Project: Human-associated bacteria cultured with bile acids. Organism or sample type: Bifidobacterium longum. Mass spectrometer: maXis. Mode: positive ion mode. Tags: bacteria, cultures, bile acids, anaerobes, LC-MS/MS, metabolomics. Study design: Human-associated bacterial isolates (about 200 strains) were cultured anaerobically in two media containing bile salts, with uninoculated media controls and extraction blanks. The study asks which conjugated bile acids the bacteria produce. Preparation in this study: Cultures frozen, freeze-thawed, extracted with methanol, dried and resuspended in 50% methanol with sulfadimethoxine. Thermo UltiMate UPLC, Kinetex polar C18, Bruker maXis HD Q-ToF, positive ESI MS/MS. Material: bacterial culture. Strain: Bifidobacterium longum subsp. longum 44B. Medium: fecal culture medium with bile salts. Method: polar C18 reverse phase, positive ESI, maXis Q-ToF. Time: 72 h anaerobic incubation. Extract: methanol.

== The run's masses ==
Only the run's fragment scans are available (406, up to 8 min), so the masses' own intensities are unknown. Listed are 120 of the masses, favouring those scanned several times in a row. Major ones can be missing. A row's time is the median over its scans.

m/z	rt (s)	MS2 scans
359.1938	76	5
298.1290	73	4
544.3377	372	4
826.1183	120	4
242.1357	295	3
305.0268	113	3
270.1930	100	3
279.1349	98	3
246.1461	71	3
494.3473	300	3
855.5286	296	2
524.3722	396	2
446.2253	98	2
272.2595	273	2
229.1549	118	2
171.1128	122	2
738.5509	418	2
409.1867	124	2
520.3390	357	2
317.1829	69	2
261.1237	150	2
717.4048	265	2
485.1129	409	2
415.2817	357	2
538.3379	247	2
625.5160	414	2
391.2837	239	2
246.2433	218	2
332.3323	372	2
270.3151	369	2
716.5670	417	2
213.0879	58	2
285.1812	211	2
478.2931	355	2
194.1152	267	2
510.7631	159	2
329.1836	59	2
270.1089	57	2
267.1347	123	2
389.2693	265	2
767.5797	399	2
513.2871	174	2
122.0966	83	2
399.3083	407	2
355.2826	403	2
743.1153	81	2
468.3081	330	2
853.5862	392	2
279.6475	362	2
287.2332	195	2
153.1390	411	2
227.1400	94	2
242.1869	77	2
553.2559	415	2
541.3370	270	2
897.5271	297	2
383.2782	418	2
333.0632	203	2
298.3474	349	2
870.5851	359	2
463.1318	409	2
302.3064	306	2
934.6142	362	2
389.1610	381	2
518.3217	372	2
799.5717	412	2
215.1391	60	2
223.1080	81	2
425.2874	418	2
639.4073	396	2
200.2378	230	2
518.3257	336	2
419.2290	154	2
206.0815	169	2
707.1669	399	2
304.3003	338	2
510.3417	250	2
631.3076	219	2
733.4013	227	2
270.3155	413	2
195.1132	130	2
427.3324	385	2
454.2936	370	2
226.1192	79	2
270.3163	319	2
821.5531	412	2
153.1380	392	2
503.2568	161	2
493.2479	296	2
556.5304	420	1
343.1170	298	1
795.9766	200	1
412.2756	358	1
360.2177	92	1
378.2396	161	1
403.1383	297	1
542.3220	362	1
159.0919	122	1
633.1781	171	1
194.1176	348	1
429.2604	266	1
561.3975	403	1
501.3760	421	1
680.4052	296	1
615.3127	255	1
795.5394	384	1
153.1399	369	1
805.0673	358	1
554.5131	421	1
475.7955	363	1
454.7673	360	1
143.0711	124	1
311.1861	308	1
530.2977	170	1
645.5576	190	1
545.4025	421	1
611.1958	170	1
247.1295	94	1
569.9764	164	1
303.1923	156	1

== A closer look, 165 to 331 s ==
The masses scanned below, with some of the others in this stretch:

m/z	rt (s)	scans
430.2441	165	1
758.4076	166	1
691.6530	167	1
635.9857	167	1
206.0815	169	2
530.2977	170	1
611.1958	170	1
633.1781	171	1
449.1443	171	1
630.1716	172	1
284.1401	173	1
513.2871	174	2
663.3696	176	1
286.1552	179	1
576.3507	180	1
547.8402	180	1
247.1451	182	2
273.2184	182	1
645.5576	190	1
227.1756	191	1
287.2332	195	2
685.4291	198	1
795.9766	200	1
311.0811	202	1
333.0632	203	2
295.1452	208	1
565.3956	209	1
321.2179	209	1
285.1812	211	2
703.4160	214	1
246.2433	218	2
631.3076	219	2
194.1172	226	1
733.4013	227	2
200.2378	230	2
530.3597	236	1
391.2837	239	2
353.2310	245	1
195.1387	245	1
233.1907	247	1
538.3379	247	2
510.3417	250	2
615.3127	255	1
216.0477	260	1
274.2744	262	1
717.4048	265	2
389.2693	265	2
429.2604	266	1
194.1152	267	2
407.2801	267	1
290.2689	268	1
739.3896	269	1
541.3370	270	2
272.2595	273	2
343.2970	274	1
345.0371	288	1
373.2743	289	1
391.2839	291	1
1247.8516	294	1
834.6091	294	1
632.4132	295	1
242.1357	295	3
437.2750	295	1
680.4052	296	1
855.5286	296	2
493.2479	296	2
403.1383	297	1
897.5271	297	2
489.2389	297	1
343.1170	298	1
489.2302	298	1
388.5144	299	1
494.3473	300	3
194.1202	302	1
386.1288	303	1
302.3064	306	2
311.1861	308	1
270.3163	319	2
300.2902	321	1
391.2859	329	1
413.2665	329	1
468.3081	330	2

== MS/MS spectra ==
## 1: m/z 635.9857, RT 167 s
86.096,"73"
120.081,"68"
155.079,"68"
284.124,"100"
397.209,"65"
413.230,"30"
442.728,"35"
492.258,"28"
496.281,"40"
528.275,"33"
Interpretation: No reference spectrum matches. No confident formula. Low-mass fragments fit 120.081 C8H10N+, 86.096 C5H12N+.

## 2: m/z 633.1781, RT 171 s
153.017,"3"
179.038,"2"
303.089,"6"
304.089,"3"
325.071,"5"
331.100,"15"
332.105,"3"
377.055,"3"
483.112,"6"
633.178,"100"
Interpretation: Assigned ions: 331.100 C12H20NaO9+, 325.071 C18H13O6+. [M+Na]+ of C28H34O15; probably Hesperidin, COc1ccc(C2CC(=O)c3c(O)cc(OC4OC(COC5OC(C)C(O)C(O)C5O)C(O)C(O)C4O)cc3O2)cc1O or a near isomer. Class: Flavonoids.
Possible structures for C28H34O15 [M+Na]+ (probability): Hesperidin, COc1ccc(C2CC(=O)c3c(O)cc(OC4OC(COC5OC(C)C(O)C(O)C5O)C(O)C(O)C4O)cc3O2)cc1O: 0.30; Neohesperidin, COc1ccc(C2CC(=O)c3c(O)cc(OC4OC(CO)C(O)C(O)C4OC4OC(C)C(O)C(O)C4O)cc3O2)cc1O: 0.10; COc1cc(C2CC(=O)c3c(O)cc(OC4OC(CO)C(O)C(O)C4OC4OC(C)C(O)C(O)C4O)cc3O2)ccc1O: 0.04; not listed: 0.56

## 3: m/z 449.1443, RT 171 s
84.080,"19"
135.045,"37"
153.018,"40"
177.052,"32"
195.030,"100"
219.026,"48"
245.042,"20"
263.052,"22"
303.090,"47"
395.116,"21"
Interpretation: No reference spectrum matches. No confident formula. Low-mass fragments fit 84.080 C5H10N+.

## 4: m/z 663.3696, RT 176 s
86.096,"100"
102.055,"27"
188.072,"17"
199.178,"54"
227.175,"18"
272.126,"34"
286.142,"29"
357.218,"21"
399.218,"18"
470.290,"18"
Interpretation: Ion C32H51N6O9+, likely [M+H]+ of C32H50N6O9; structure open. This scan alone may not settle the call.

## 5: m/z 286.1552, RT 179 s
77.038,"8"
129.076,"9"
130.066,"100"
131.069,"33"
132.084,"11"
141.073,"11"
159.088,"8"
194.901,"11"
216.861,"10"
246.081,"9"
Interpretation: Fragments: 130.066 C9H8N+, 77.038 C6H5+. Ion C16H20N3O2+, likely [M+H]+ of C16H19N3O2; structure open.

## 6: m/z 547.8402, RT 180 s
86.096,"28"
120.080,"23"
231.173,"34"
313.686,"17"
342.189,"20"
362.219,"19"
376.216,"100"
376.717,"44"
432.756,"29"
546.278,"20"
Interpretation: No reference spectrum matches. No confident formula. Low-mass fragments fit 120.080 C8H10N+, 86.096 C5H12N+.

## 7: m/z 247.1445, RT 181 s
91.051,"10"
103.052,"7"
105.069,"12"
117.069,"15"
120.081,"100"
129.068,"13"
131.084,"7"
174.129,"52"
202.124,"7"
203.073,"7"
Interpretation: Fragment formulas: 174.129 C12H16N+, 120.081 C8H10N+, 117.069 C9H9+, 105.069 C8H9+. Tentative composition C14H19N2O2+.

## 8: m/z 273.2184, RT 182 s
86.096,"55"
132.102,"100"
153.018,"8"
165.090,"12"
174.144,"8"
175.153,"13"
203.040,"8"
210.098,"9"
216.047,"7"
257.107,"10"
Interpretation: Ion C14H29N2O3+, likely [M+H]+ of C14H28N2O3; structure open. Class: Carboxylic acids and derivatives. This scan alone may not settle the call.
Possible structures for C14H28N2O3 [M+H]+ (probability): 2-(heptylcarbamoylamino)-4-methylpentanoic acid, CCCCCCCNC(=O)NC(CC(C)C)C(=O)O: 0.16; 2-(heptan-2-ylcarbamoylamino)-4-methylpentanoic acid, CCCCCC(C)NC(=O)NC(CC(C)C)C(=O)O: 0.14; 2-(5-methylhexylcarbamoylamino)hexanoic acid, CCCCC(NC(=O)NCCCCC(C)C)C(=O)O: 0.03; not listed: 0.67

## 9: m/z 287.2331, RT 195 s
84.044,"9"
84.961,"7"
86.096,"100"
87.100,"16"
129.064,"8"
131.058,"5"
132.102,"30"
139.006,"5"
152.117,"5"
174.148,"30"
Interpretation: Peaks explained: 132.102 C6H14NO2+, 86.096 C5H12N+. Ion C15H31N2O3+, likely [M+H]+ of C15H30N2O3; structure open. Class: Carboxylic acids and derivatives.
Possible structures for C15H30N2O3 [M+H]+ (probability): CCC(C)C(NC(=O)NC(C)CCCC(C)C)C(=O)O: 0.14; 4-methyl-2-(octan-2-ylcarbamoylamino)pentanoic acid, CCCCCCC(C)NC(=O)NC(CC(C)C)C(=O)O: 0.09; 4-methyl-2-(octylcarbamoylamino)pentanoic acid, CCCCCCCCNC(=O)NC(CC(C)C)C(=O)O: 0.07; not listed: 0.70

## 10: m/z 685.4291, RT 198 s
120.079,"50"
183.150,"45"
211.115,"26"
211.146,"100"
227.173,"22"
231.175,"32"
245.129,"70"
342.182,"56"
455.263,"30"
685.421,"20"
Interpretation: Fragment formulas: 342.182 C19H24N3O3+, 245.129 C14H17N2O2+. Tentative composition C36H57N6O7+.
Possible structures for C36H56N6O7 [M+H]+ (probability): CCC(C)C(NC(=O)C(NC(=O)C1CCCN1C(=O)C(Cc1ccccc1)NC(=O)C1CCCN1)C(C)CC)C(=O)NC(C(=O)O)C(C)C: 0.31; CCC(C)C(N)C(=O)N1CCCC1C(=O)NC(Cc1ccccc1)C(=O)N1CCCC1C(=O)NC(CC(C)C)C(=O)NC(C(=O)O)C(C)C (in silico): 0.04; not listed: 0.65

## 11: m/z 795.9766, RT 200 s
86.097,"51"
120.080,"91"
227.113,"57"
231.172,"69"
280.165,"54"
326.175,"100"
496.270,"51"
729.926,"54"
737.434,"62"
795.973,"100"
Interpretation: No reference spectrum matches. No confident formula. Low-mass fragments fit 120.080 C8H10N+, 86.097 C5H12N+.

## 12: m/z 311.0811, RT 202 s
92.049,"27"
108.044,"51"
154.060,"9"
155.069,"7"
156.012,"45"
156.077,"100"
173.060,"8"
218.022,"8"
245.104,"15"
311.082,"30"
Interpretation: Assigned ions: 245.104 C12H13N4O2+, 156.077 C6H10N3O2+, 156.012 C6H6NO2S+, 154.060 C6H8N3O2+, 108.044 C6H6NO+, 92.049 C6H6N+. Putatively Sulfadimethoxine (C12H14N4O4S, [M+H]+): COc1cc(NS(=O)(=O)c2ccc(N)cc2)nc(OC)n1 Could also be Sulfadoxine (COc1ncnc(NS(=O)(=O)c2ccc(N)cc2)c1OC). Belongs to Benzene and substituted derivatives.

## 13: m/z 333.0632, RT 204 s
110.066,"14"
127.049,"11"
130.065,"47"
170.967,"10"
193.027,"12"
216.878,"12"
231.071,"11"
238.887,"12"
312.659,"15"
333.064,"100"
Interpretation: Appears at about the same time as scan 12, and the two masses fit one molecule, C12H14N4O4S, as [M+H]+ there and [M+Na]+ here. [M+Na]+ of C12H14N4O4S; probably Sulfadimethoxine, COc1cc(NS(=O)(=O)c2ccc(N)cc2)nc(OC)n1 or a near isomer. Another ion of the same compound would help confirm this.

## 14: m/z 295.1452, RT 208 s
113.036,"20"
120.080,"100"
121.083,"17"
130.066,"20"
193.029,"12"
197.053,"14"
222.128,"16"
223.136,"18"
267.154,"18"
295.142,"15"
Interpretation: Ion C18H19N2O2+, likely [M+H]+ of C18H18N2O2; structure open. This scan alone may not settle the call.

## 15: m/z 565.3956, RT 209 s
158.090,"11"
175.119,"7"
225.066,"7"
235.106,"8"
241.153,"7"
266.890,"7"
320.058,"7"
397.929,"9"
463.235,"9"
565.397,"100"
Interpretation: The ion is C30H53N4O6+. This scan alone may not settle the call.

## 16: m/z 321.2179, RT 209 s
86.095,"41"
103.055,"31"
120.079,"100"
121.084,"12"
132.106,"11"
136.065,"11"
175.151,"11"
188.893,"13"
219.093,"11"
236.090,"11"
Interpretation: Ion C18H29N2O3+, likely [M+H]+ of C18H28N2O3; structure open.

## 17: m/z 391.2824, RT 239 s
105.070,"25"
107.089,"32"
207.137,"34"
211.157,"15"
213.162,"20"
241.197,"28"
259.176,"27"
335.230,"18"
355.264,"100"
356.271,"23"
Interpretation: The ion is C24H39O4+. This scan alone may not settle the call. Some main peaks are unassigned, so the spectrum may be mixed.

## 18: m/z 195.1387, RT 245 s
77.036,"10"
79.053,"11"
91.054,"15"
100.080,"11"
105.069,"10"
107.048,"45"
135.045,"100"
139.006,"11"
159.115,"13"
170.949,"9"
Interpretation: The ion is C12H19O2+. This scan alone may not settle the call. Some main peaks are unassigned, so the spectrum may be mixed.

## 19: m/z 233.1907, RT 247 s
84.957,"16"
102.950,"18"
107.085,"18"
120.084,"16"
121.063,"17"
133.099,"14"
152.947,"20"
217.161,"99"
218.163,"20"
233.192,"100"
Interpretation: The ion is C16H25O+. This scan alone may not settle the call. Some main peaks are unassigned, so the spectrum may be mixed.

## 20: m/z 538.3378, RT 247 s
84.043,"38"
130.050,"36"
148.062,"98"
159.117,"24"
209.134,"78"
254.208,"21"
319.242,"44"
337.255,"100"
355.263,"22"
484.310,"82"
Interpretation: Peaks explained: 209.134 C16H17+, 84.043 C4H6NO+. The ion is C29H48NO8+.

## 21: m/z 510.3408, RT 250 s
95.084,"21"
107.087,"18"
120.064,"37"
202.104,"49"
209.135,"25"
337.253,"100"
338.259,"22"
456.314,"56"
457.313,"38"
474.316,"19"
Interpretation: The ion is C28H48NO7+. Some main peaks are unassigned, so the spectrum may be mixed.

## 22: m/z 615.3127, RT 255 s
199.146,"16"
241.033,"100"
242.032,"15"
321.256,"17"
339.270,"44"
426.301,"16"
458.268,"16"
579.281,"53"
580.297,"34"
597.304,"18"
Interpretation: Ion C30H51N2O7S2+, likely [M+H]+ of C30H50N2O7S2; structure open. Class: Steroids and steroid derivatives. This scan alone may not settle the call.
Possible structures for C30H50N2O7S2 [M+H]+ (probability): CC(CCC(=O)NC(CSSCC(N)C(=O)O)C(=O)O)C1CCC2C3CCC4CC(O)CCC4(C)C3CC(O)C12C (in silico): 0.19; not listed: 0.81

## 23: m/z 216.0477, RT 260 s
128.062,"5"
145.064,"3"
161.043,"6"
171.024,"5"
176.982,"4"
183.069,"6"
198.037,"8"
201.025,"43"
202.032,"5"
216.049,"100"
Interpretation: Fragment formulas: 202.032 C11H8NOS+, 198.037 C12H8NS+. Ion C12H10NOS+, likely [M+H]+ of C12H9NOS; structure open.

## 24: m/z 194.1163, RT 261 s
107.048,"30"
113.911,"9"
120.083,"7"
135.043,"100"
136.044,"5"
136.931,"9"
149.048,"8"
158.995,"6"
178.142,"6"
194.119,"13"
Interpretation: The ion is C11H16NO2+. This scan alone may not settle the call.
Possible structures (probability): (4-carboxyphenyl)methyl-trimethylazanium, C[N+](C)(C)Cc1ccc(C(=O)O)cc1 as [M]+: 0.11; 2-phenyl-2-(trimethylazaniumyl)acetate, C[N+](C)(C)C(C(=O)[O-])c1ccccc1 as [M+H]+: 0.03; C[N+](C)(C)CC(=O)c1ccc(O)cc1 as [M]+ (in silico): 0.03; not listed: 0.83

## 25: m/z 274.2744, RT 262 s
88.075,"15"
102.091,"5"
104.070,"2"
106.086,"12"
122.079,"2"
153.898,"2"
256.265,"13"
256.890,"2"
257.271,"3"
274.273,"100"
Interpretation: Assigned product ions: 106.086 C4H12NO2+, 104.070 C4H10NO2+, 102.091 C5H12NO+, 88.075 C4H10NO+. The ion is C16H36NO2+.

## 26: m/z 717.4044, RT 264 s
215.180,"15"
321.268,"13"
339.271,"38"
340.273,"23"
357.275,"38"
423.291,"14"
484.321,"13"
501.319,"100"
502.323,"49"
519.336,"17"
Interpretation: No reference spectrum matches. No confident formula.

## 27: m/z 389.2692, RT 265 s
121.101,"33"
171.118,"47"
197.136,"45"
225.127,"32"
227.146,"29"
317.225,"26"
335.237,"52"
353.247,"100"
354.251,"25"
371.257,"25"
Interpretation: Assigned product ions: 353.247 C24H33O2+, 335.237 C24H31O+. The ion is C24H37O4+.

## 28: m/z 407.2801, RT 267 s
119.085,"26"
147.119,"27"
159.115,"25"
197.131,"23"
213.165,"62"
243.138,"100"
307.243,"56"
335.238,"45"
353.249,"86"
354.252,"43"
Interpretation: Fragments: 353.249 C24H33O2+, 335.238 C24H31O+, 307.243 C23H31+, 213.165 C16H21+. Likely 3-alpha-7-beta-12-keto, CC(CCC(=O)O)C1CCC2C3C(O)CC4CC(O)CCC4(C)C3CC(=O)C12C (C24H38O5, [M+H]+). Class: Steroids and steroid derivatives.
Possible structures for C24H38O5 [M+H]+ (probability): 3-alpha-7-beta-12-keto, CC(CCC(=O)O)C1CCC2C3C(O)CC4CC(O)CCC4(C)C3CC(=O)C12C: 0.76; CC(CCC(=O)O)C1CC(=O)C2C3CCC4CC(O)CCC4(C)C3CC(O)C12C: 0.03; not listed: 0.21

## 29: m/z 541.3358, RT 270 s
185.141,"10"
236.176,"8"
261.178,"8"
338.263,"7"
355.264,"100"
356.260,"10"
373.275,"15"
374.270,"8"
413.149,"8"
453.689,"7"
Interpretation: The ion is C29H49O9+. Some main peaks are unassigned, so the spectrum may be mixed.

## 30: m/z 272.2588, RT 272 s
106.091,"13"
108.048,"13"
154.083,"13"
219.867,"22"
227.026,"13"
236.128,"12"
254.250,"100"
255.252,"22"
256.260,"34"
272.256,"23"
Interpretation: Tentative composition C16H34NO2+. Some main peaks are unassigned, so the spectrum may be mixed.

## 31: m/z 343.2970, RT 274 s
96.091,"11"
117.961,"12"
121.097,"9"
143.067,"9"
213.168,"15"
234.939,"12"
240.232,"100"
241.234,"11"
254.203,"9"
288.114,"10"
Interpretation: Tentative composition C19H39N2O3+.

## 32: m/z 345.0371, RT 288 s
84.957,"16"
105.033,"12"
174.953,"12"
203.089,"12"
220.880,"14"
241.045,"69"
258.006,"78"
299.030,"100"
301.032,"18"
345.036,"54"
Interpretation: Tentative composition C16H13N2O3S2+. This scan alone may not settle the call.

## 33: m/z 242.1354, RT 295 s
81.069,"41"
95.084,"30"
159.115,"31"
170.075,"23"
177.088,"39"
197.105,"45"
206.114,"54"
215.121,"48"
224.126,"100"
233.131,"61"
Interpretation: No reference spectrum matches. No confident formula. Neutral losses: 2 H2O to 206.114.

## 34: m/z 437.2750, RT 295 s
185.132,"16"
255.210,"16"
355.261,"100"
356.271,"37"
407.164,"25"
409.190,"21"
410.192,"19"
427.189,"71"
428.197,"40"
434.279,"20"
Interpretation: Tentative composition C25H41O4S+. This scan alone may not settle the call. Some main peaks are unassigned, so the spectrum may be mixed.

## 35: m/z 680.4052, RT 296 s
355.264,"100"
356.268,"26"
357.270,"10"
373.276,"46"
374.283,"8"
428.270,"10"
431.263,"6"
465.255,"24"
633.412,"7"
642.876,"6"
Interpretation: Tentative composition C36H58NO11+. This scan alone may not settle the call.

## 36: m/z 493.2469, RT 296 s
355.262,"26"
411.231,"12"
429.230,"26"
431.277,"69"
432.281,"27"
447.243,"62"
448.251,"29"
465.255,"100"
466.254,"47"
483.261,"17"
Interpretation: Tentative composition C27H33N4O5+. This scan alone may not settle the call.

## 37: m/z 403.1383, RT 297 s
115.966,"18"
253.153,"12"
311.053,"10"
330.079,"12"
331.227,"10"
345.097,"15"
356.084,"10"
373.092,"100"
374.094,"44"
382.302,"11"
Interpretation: Fragment formulas: 373.092 C19H17O8+, 345.097 C18H17O7+. Ion C21H23O8+, likely [M+H]+ of C21H22O8; structure open.

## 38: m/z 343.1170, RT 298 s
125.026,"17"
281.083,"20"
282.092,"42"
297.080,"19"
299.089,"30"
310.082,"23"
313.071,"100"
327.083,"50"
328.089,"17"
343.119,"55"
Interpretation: Ion C19H19O6+, likely [M+H]+ of C19H18O6; structure open.

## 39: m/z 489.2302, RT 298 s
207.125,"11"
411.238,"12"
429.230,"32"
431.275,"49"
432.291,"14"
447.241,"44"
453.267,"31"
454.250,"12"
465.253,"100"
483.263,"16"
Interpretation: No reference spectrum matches. No confident formula.

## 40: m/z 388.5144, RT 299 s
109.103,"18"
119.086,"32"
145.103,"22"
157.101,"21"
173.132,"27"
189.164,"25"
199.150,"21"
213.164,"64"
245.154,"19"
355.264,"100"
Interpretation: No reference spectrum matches. No confident formula. Low-mass fragments fit 173.132 C13H17+, 157.101 C12H13+, 119.086 C9H11+.

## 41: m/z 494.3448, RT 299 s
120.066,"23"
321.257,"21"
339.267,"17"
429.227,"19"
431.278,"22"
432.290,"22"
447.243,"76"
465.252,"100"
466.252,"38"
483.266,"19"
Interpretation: The ion is C28H48NO6+. This scan alone may not settle the call. Some main peaks are unassigned, so the spectrum may be mixed.

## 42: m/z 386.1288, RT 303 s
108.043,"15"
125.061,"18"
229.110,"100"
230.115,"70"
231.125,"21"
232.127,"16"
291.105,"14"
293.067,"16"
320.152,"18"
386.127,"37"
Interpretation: Ion C18H20N5O3S+, likely [M+H]+ of C18H19N5O3S; structure open.

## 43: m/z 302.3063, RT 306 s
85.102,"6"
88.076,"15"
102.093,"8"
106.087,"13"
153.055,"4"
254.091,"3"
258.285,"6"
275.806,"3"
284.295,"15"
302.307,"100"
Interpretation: Fragments: 284.295 C18H38NO+, 106.087 C4H12NO2+, 88.076 C4H10NO+. The ion is C18H40NO2+.

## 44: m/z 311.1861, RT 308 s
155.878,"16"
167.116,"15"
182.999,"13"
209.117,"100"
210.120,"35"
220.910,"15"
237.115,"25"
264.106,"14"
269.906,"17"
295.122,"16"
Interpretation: The ion is C17H27O5+. This scan alone may not settle the call. Some main peaks are unassigned, so the spectrum may be mixed.

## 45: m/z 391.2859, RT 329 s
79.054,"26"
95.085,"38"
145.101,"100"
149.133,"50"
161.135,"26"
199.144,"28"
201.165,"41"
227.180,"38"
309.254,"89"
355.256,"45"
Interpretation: The ion is C24H39O4+. Some main peaks are unassigned, so the spectrum may be mixed.

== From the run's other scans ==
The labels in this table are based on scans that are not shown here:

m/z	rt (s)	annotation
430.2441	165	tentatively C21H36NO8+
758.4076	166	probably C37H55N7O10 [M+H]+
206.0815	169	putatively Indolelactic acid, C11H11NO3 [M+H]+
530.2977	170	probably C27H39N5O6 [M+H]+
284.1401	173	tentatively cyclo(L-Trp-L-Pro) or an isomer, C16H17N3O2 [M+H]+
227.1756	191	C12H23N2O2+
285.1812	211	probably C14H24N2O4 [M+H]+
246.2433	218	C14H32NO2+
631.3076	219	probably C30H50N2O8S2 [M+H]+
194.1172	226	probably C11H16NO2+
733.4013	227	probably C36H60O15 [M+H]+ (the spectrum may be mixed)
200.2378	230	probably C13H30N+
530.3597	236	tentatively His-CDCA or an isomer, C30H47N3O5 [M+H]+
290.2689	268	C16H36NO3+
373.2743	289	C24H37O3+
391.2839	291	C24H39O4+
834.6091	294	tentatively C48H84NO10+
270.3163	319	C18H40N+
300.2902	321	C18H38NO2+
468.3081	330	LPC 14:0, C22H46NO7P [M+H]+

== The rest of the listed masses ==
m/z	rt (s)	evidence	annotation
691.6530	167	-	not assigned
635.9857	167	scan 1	not assigned
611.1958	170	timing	probably [M+H]+ of the molecule that gives 633.1781 (likely Hesperidin or an isomer)
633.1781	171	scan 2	likely Hesperidin or an isomer, C28H34O15 [M+Na]+
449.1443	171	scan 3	not assigned
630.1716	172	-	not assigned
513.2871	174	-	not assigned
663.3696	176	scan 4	probably C32H50N6O9 [M+H]+
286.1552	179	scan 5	probably C16H19N3O2 [M+H]+
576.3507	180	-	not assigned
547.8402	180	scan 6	not assigned
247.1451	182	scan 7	tentatively C14H19N2O2+
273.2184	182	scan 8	probably C14H28N2O3 [M+H]+
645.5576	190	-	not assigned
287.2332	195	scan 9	probably C15H30N2O3 [M+H]+
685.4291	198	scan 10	tentatively C36H57N6O7+
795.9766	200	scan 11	not assigned
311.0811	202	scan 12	putatively Sulfadimethoxine or an isomer, C12H14N4O4S [M+H]+, often an added standard
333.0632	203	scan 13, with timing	probably [M+Na]+ of the molecule that gives 311.0811 (putatively Sulfadimethoxine or an isomer), often an added standard
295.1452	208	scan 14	probably C18H18N2O2 [M+H]+
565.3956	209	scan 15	probably C30H53N4O6+
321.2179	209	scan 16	probably C18H28N2O3 [M+H]+
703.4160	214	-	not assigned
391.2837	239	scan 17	probably C24H39O4+ (the spectrum may be mixed)
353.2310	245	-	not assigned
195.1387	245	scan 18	probably C12H19O2+ (the spectrum may be mixed)
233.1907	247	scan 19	probably C16H25O+ (the spectrum may be mixed)
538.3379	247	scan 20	probably C29H48NO8+
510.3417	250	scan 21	probably C28H48NO7+ (the spectrum may be mixed)
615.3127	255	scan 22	probably C30H50N2O7S2 [M+H]+
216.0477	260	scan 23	probably C12H9NOS [M+H]+
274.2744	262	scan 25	probably C16H36NO2+
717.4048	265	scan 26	not assigned
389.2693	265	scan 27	probably C24H37O4+
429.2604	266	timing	probably [M+Na]+ of the molecule that gives 407.2801 (likely 3-alpha-7-beta-12-keto)
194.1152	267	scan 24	probably C11H16NO2+
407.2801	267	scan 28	likely 3-alpha-7-beta-12-keto, C24H38O5 [M+H]+
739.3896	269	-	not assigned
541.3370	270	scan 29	probably C29H49O9+ (the spectrum may be mixed)
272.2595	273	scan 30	tentatively C16H34NO2+ (the spectrum may be mixed)
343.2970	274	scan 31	tentatively C19H39N2O3+
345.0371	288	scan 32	tentatively C16H13N2O3S2+
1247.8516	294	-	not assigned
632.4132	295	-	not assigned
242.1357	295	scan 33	not assigned
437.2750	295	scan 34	tentatively C25H41O4S+ (the spectrum may be mixed)
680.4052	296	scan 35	tentatively C36H58NO11+
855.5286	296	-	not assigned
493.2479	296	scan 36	tentatively C27H33N4O5+
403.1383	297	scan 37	probably C21H22O8 [M+H]+
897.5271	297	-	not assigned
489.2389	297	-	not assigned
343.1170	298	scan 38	probably C19H18O6 [M+H]+
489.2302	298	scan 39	not assigned
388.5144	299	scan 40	not assigned
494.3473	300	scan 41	probably C28H48NO6+ (the spectrum may be mixed)
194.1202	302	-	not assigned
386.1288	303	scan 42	probably C18H19N5O3S [M+H]+
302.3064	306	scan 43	probably C18H40NO2+
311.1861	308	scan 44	probably C17H27O5+ (the spectrum may be mixed)
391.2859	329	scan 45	probably C24H39O4+ (the spectrum may be mixed)
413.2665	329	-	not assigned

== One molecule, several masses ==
- At 171 s, 2 masses probably come from one molecule, likely Hesperidin or an isomer (C28H34O15): 633.1781 [M+Na]+ and 611.1958 [M+H]+.
- At 202 s, 2 masses probably come from one molecule, putatively Sulfadimethoxine or an isomer (C12H14N4O4S), often an added standard: 311.0811 [M+H]+ and 333.0632 [M+Na]+.
- At 267 s, 2 masses probably come from one molecule, likely 3-alpha-7-beta-12-keto (C24H38O5): 407.2801 [M+H]+ and 429.2604 [M+Na]+.